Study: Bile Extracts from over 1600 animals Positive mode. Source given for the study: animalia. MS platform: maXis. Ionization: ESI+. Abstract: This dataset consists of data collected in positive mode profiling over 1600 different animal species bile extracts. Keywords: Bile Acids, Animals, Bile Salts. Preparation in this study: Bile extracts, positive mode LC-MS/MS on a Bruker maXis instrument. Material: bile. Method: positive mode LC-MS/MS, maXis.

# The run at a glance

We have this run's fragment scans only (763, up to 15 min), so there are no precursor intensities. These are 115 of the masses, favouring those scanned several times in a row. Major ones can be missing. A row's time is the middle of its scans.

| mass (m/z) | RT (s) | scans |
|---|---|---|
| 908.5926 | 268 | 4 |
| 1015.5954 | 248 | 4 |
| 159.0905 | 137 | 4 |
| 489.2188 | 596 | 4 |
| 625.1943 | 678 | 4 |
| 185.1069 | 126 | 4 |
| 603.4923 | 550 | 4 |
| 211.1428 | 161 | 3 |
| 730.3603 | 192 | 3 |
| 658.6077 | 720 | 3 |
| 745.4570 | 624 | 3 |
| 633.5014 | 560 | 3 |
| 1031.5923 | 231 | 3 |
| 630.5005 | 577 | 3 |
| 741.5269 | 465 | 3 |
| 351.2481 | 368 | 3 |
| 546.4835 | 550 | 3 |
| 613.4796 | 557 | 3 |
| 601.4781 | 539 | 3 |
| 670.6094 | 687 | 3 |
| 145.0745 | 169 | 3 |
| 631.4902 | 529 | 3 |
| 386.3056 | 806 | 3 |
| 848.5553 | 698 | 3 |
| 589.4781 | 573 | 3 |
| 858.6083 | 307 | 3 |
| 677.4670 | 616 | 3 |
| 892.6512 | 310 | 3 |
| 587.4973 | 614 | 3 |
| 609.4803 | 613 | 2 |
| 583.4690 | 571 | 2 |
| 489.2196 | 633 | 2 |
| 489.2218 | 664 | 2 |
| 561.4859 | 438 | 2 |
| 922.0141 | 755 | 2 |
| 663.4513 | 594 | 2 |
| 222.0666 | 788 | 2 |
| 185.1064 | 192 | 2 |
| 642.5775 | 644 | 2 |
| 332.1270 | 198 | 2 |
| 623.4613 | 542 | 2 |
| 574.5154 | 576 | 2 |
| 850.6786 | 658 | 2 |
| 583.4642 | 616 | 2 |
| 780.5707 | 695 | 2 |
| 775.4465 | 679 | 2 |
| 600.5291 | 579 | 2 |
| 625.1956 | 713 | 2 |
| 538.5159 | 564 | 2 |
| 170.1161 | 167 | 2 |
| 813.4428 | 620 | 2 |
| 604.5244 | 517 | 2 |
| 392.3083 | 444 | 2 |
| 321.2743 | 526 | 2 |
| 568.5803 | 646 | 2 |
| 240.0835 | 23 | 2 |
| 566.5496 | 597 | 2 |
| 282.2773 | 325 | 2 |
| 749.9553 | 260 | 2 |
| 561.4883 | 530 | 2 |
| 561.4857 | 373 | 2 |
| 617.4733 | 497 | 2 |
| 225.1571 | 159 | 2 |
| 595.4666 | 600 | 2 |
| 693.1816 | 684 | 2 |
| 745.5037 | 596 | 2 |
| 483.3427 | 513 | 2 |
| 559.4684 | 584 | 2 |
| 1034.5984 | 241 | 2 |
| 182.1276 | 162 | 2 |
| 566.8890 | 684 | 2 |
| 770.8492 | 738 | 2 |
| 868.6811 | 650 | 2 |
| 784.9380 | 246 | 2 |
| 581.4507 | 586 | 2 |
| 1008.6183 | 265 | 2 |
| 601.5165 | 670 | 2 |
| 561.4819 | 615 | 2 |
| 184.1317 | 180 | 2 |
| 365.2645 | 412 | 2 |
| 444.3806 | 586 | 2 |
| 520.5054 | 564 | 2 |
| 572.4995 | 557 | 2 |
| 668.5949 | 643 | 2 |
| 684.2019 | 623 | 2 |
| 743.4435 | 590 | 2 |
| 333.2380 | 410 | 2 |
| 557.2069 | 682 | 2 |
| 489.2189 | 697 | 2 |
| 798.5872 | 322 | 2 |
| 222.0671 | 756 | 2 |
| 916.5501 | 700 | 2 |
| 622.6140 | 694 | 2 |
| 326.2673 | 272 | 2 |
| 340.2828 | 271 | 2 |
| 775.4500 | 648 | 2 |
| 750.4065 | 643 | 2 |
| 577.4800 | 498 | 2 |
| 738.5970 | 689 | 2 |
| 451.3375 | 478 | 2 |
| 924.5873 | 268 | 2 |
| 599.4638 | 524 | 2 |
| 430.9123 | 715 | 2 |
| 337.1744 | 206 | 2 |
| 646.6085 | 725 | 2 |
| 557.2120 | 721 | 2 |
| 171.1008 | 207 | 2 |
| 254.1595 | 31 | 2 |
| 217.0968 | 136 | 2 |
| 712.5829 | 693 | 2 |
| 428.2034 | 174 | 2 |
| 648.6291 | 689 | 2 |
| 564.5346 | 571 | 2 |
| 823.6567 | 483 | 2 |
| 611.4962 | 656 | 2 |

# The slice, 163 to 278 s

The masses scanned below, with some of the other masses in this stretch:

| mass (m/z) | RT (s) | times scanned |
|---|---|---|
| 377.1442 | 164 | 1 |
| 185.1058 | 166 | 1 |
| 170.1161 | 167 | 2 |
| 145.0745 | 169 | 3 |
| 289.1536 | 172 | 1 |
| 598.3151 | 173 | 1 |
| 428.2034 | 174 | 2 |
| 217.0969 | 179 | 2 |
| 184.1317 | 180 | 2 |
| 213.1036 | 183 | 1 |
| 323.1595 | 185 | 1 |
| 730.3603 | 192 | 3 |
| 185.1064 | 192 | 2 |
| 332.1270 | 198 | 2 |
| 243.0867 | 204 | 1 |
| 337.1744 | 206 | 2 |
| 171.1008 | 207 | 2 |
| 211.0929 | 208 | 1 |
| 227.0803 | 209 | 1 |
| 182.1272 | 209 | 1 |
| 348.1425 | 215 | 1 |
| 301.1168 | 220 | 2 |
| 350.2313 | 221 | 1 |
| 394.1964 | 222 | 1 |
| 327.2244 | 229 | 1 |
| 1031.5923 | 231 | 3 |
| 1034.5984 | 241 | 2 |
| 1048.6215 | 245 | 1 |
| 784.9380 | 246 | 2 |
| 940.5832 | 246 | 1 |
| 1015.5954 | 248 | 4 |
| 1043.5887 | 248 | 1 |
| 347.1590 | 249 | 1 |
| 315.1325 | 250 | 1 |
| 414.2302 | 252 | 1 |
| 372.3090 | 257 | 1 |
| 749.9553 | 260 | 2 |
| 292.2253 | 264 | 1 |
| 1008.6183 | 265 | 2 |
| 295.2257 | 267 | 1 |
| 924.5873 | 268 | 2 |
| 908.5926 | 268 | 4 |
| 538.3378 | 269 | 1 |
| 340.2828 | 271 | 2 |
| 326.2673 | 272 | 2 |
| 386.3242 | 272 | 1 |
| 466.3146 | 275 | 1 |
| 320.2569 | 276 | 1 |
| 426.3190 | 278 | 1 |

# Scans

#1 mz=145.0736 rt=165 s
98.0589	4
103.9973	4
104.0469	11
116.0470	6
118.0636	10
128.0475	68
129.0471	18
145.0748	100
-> [M+H]+ of C9H8N2; best candidate, uncertain: 4-Aminoquinoline, Nc1ccnc2ccccc12.
Peak assignments: m/z 104.0469 C7H6N+; m/z 116.0470 C8H6N+; m/z 118.0636 C8H8N+; m/z 128.0475 C9H6N+; m/z 145.0748 precursor
Structure candidates for C9H8N2 [M+H]+, most likely first: 4-Aminoquinoline, Nc1ccnc2ccccc12: 0.56; 2-aminoquinoline, Nc1ccc2ccccc2n1: 0.15; none of these: 0.29

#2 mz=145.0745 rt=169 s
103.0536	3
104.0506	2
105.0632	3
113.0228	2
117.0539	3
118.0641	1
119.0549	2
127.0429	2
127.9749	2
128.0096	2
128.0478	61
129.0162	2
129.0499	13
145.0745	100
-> Neutral losses: NH3 to 128.0478. Candidate ion formulas, none certain: C9H9N2+ 0.95. Top candidate: [M+H]+ of C9H8N2. Assuming C9H9N2+: assigned ions: 128.0478 C9H6N+, 103.0536 C8H7+.

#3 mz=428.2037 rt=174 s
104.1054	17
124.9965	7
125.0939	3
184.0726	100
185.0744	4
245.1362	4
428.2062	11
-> Likely the lipid LPC 9:1;O2 (C17H34NO9P, [M+H]+).
Peak assignments: m/z 104.1054 C5H14NO+

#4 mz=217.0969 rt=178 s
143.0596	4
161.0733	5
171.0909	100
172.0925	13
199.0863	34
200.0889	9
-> Neutral losses: H2O to 199.0863, CH2O2 to 171.0909. Candidate ion formulas, none certain: C12H13N2O2+ 0.75; C11H18ClO2+ 0.13; C9H14FN2O3+ 0.10. Top candidate: [M+H]+ of C12H12N2O2. Assuming C12H13N2O2+: assigned product ions: 199.0863 C12H11N2O+, 171.0909 C11H11N2+, 143.0596 C9H7N2+.

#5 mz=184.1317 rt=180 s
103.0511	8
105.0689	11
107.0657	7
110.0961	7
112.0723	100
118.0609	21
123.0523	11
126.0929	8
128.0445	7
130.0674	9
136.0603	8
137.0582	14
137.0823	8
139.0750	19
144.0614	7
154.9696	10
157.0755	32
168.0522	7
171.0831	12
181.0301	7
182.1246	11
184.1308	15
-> The ion is C10H18NO2+. This scan alone may not settle the call. Some main peaks are unassigned, so the spectrum may be mixed.

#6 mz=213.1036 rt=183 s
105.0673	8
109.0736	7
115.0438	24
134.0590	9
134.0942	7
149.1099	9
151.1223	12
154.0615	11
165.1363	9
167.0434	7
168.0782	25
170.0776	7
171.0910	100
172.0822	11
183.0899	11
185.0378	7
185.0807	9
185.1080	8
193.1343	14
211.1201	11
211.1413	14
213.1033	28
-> Neutral losses: C2H2O to 171.0910. Fragments with one fitting formula: 151.1223 C9H15N2+. Candidate ion formulas, none certain: C13H13N2O+ 0.41.

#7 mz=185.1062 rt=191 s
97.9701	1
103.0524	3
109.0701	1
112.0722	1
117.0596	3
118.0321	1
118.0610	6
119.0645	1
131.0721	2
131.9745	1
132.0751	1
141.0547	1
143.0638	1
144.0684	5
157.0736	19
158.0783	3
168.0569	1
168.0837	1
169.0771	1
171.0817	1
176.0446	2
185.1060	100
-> Ion C12H13N2+, likely [M+H]+ of C12H12N2; structure open.
Peak assignments: m/z 103.0524 C8H7+; m/z 157.0736 C10H9N2+; m/z 185.1060 precursor

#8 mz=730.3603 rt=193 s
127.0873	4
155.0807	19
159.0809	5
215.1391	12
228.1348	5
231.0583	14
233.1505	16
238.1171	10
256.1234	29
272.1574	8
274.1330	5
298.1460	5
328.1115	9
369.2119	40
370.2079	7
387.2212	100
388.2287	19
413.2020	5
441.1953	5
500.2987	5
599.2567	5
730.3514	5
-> Best ion formula, uncertain: C31H52N7O13+.
Peak assignments: m/z 127.0873 C6H11N2O+; m/z 155.0807 C7H11N2O2+; m/z 159.0809 C11H11O+; m/z 238.1171 C11H16N3O3+; m/z 256.1234 C6H18N5O6+; m/z 730.3514 precursor

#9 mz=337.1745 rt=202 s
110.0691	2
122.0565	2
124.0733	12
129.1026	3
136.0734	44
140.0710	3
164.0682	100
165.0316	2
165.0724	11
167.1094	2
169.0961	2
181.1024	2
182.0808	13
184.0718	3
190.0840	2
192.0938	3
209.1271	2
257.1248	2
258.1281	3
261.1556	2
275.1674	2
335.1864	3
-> Best ion formula, uncertain: C17H25N2O5+.
Peak assignments: m/z 124.0733 C7H10NO+; m/z 136.0734 C8H10NO+; m/z 164.0682 C9H10NO2+; m/z 182.0808 C9H12NO3+

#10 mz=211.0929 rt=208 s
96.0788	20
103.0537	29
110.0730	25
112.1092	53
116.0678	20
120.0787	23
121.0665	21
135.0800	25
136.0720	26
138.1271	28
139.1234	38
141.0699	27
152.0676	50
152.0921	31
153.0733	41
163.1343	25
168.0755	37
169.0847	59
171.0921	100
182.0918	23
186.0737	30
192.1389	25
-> Not annotated.

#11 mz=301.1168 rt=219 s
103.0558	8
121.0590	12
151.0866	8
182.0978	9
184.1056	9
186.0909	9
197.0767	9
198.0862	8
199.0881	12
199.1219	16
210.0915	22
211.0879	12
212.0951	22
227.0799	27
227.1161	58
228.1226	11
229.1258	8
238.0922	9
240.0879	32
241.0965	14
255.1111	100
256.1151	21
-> Ion C16H17N2O4+, likely [M+H]+ of C16H16N2O4; structure open.
Peak assignments: m/z 121.0590 C3H9N2O3+; m/z 151.0866 C8H11N2O+; m/z 186.0909 C12H12NO+; m/z 199.1219 C13H15N2+; m/z 210.0915 C14H12NO+; m/z 227.0799 C13H11N2O2+; m/z 227.1161 C14H15N2O+; m/z 241.0965 C14H13N2O2+; m/z 255.1111 C15H15N2O2+

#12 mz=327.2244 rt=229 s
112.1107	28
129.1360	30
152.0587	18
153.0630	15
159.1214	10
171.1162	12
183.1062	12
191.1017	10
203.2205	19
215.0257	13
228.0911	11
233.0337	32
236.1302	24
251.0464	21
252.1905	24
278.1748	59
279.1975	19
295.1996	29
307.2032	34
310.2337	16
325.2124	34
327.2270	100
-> Neutral losses: CH4O to 295.1996, C2H5NO2 to 252.1905. Fragments with one fitting formula: 129.1360 C7H17N2+, 112.1107 C7H14N+.

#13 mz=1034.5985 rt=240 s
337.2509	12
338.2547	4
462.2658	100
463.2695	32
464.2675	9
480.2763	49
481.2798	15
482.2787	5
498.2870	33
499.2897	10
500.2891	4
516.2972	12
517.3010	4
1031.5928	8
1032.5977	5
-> Ion C46H92N5O16S2+, likely [2M+NH4]+ of C23H44N2O8S; structure open. This ion alone may not settle the call.

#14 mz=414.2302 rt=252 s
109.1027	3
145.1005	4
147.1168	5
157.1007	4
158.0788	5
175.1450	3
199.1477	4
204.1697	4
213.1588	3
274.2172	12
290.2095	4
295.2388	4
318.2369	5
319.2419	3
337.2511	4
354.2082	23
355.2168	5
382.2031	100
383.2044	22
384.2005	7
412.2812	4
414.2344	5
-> Neutral losses: CH4O to 382.2031, C2H4O2 to 354.2082.

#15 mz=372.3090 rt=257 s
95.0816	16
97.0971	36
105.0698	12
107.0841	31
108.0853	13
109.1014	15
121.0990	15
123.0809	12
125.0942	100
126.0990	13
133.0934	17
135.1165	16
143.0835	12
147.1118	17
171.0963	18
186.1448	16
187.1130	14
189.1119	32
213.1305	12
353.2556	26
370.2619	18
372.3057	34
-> Best ion formula, uncertain: C21H42NO4+.

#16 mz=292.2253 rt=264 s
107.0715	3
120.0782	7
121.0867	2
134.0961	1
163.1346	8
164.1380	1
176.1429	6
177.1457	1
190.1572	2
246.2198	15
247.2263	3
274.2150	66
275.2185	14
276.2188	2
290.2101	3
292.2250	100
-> Ion C18H30NO2+, likely [M+H]+ of C18H29NO2; structure open.
Peak assignments: m/z 120.0782 C8H10N+; m/z 176.1429 C12H18N+; m/z 246.2198 C17H28N+; m/z 274.2150 C18H28NO+; m/z 292.2250 precursor

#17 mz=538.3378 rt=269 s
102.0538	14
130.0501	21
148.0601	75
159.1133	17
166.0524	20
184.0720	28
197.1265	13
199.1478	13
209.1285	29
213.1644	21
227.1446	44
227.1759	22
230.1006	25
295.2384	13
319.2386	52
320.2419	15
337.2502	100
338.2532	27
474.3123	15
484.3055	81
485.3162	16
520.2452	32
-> Tentative: Glu-CA (C29H47NO8, [M+H]+), CC(CCC(=O)NC(CCC(=O)O)C(=O)O)C1CCC2C3C(O)CC4CC(O)CCC4(C)C3CC(O)C12C, or a close isomer.
Peak assignments: m/z 102.0538 C4H8NO2+; m/z 130.0501 C5H8NO3+; m/z 148.0601 C5H10NO4+; m/z 199.1478 C15H19+; m/z 213.1644 C16H21+; m/z 230.1006 C10H16NO5+; m/z 484.3055 C29H42NO5+

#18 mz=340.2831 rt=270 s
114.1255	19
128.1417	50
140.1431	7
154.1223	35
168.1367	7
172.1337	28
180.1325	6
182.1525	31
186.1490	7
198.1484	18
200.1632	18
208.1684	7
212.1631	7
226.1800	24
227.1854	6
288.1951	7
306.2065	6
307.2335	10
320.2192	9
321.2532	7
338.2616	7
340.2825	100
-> Best ion formula, uncertain: C20H38NO3+.
Peak assignments: m/z 114.1255 C7H16N+; m/z 128.1417 C8H18N+; m/z 140.1431 C9H18N+; m/z 154.1223 C9H16NO+; m/z 168.1367 C10H18NO+; m/z 172.1337 C9H18NO2+; m/z 182.1525 C11H20NO+; m/z 186.1490 C10H20NO2+; m/z 198.1484 C11H20NO2+; m/z 200.1632 C11H22NO2+; m/z 208.1684 C13H22NO+; m/z 212.1631 C12H22NO2+; m/z 226.1800 C13H24NO2+; m/z 340.2825 precursor
Structure candidates for C20H37NO3 [M+H]+, most likely first: Rociverine, CCN(CC)CC(C)OC(=O)C1CCCCC1(O)C1CCCCC1: 0.35; none of these: 0.65

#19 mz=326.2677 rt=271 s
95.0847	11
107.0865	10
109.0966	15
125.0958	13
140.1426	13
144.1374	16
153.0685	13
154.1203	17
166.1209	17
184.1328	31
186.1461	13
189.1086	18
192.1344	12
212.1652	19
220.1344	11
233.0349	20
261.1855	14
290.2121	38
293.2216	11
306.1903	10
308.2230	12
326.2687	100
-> Best ion formula, uncertain: C19H36NO3+.

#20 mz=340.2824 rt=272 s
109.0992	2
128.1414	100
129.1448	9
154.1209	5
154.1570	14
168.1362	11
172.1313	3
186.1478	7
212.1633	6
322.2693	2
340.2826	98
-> The ion is C20H38NO3+.
Peak assignments: m/z 128.1414 C8H18N+; m/z 154.1209 C9H16NO+; m/z 154.1570 C10H20N+; m/z 168.1362 C10H18NO+; m/z 186.1478 C10H20NO2+; m/z 212.1633 C12H22NO2+; m/z 340.2826 precursor

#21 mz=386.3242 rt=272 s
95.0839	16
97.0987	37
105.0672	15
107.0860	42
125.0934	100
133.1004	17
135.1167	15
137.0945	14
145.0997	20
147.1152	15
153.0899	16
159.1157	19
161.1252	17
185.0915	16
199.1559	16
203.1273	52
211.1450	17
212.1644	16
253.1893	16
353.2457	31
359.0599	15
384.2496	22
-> Candidate ion formulas, none certain: C22H44NO4+ 0.72. Assuming C22H44NO4+: fragments: 212.1644 C12H22NO2+, 211.1450 C16H19+, 203.1273 C10H19O4+, 159.1157 C12H15+, 153.0899 C9H13O2+, 147.1152 C11H15+, 145.0997 C11H13+, 137.0945 C9H13O+, 135.1167 C10H15+, 133.1004 C10H13+, 125.0934 C8H13O+, 107.0860 C8H11+, 97.0987 C7H13+, 95.0839 C7H11+.

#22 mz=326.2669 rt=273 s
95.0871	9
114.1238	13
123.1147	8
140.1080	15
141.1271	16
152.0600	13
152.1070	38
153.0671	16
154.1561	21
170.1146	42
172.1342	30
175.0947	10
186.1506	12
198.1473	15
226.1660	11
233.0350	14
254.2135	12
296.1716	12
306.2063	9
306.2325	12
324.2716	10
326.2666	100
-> Fragments with one fitting formula: 154.1561 C10H20N+.

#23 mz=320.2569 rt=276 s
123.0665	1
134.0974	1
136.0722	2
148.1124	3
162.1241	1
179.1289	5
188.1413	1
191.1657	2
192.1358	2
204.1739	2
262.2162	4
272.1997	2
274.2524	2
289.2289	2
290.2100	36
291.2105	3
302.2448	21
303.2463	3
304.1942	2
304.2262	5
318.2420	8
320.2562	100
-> Ion C20H34NO2+, likely [M+H]+ of C20H33NO2; structure open.
Peak assignments: m/z 148.1124 C10H14N+; m/z 192.1358 C12H18NO+; m/z 204.1739 C14H22N+; m/z 262.2162 C17H28NO+; m/z 272.1997 C18H26NO+; m/z 274.2524 C19H32N+; m/z 290.2100 C18H28NO2+; m/z 302.2448 C20H32NO+; m/z 304.2262 C19H30NO2+; m/z 320.2562 precursor

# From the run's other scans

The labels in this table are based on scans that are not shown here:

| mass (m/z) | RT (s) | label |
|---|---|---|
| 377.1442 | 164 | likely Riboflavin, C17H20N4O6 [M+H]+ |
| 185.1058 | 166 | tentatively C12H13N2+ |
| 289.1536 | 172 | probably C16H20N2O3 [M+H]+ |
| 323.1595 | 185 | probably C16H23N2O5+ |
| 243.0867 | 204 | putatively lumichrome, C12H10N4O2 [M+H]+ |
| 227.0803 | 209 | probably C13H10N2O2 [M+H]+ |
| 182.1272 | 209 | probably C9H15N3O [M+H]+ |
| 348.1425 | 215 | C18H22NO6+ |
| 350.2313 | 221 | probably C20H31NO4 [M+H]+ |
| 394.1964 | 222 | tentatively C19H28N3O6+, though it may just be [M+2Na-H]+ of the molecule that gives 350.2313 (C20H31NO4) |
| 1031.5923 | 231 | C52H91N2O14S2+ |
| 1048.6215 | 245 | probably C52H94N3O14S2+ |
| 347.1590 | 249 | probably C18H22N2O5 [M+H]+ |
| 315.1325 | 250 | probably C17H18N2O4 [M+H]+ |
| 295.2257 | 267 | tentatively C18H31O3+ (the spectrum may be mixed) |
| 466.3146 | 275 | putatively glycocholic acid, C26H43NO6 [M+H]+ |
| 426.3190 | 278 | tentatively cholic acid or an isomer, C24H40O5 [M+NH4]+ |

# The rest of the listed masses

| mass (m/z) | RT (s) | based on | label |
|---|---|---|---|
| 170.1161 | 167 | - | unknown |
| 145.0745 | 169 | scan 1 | tentatively 4-Aminoquinoline, C9H8N2 [M+H]+ |
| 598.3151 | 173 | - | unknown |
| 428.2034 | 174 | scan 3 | likely LPC 9:1;O2, C17H34NO9P [M+H]+ |
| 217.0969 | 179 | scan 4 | unknown |
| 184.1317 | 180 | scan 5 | probably C10H18NO2+ (the spectrum may be mixed) |
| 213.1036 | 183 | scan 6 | unknown |
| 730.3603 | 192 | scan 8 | tentatively C31H52N7O13+ |
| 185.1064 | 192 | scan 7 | probably C12H12N2 [M+H]+ |
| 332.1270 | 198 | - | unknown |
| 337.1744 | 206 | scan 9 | tentatively C17H25N2O5+ |
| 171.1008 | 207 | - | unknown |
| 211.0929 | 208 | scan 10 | unknown |
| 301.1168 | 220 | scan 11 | probably C16H16N2O4 [M+H]+ |
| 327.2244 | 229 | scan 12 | unknown |
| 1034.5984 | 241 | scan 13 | probably C23H44N2O8S [2M+NH4]+ |
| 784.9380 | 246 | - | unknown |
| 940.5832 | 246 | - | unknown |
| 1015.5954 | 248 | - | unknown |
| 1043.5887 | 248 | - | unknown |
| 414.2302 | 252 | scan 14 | unknown |
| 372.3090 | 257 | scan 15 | tentatively C21H42NO4+ |
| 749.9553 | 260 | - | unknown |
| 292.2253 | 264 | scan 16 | probably C18H29NO2 [M+H]+ |
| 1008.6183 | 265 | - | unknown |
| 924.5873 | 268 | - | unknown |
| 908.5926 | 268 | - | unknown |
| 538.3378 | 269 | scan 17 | tentatively Glu-CA or an isomer, C29H47NO8 [M+H]+ |
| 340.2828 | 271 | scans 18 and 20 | tentatively C20H38NO3+ |
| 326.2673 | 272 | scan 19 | tentatively C19H36NO3+ |
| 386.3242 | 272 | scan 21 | unknown |
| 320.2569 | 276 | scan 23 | probably C20H33NO2 [M+H]+ |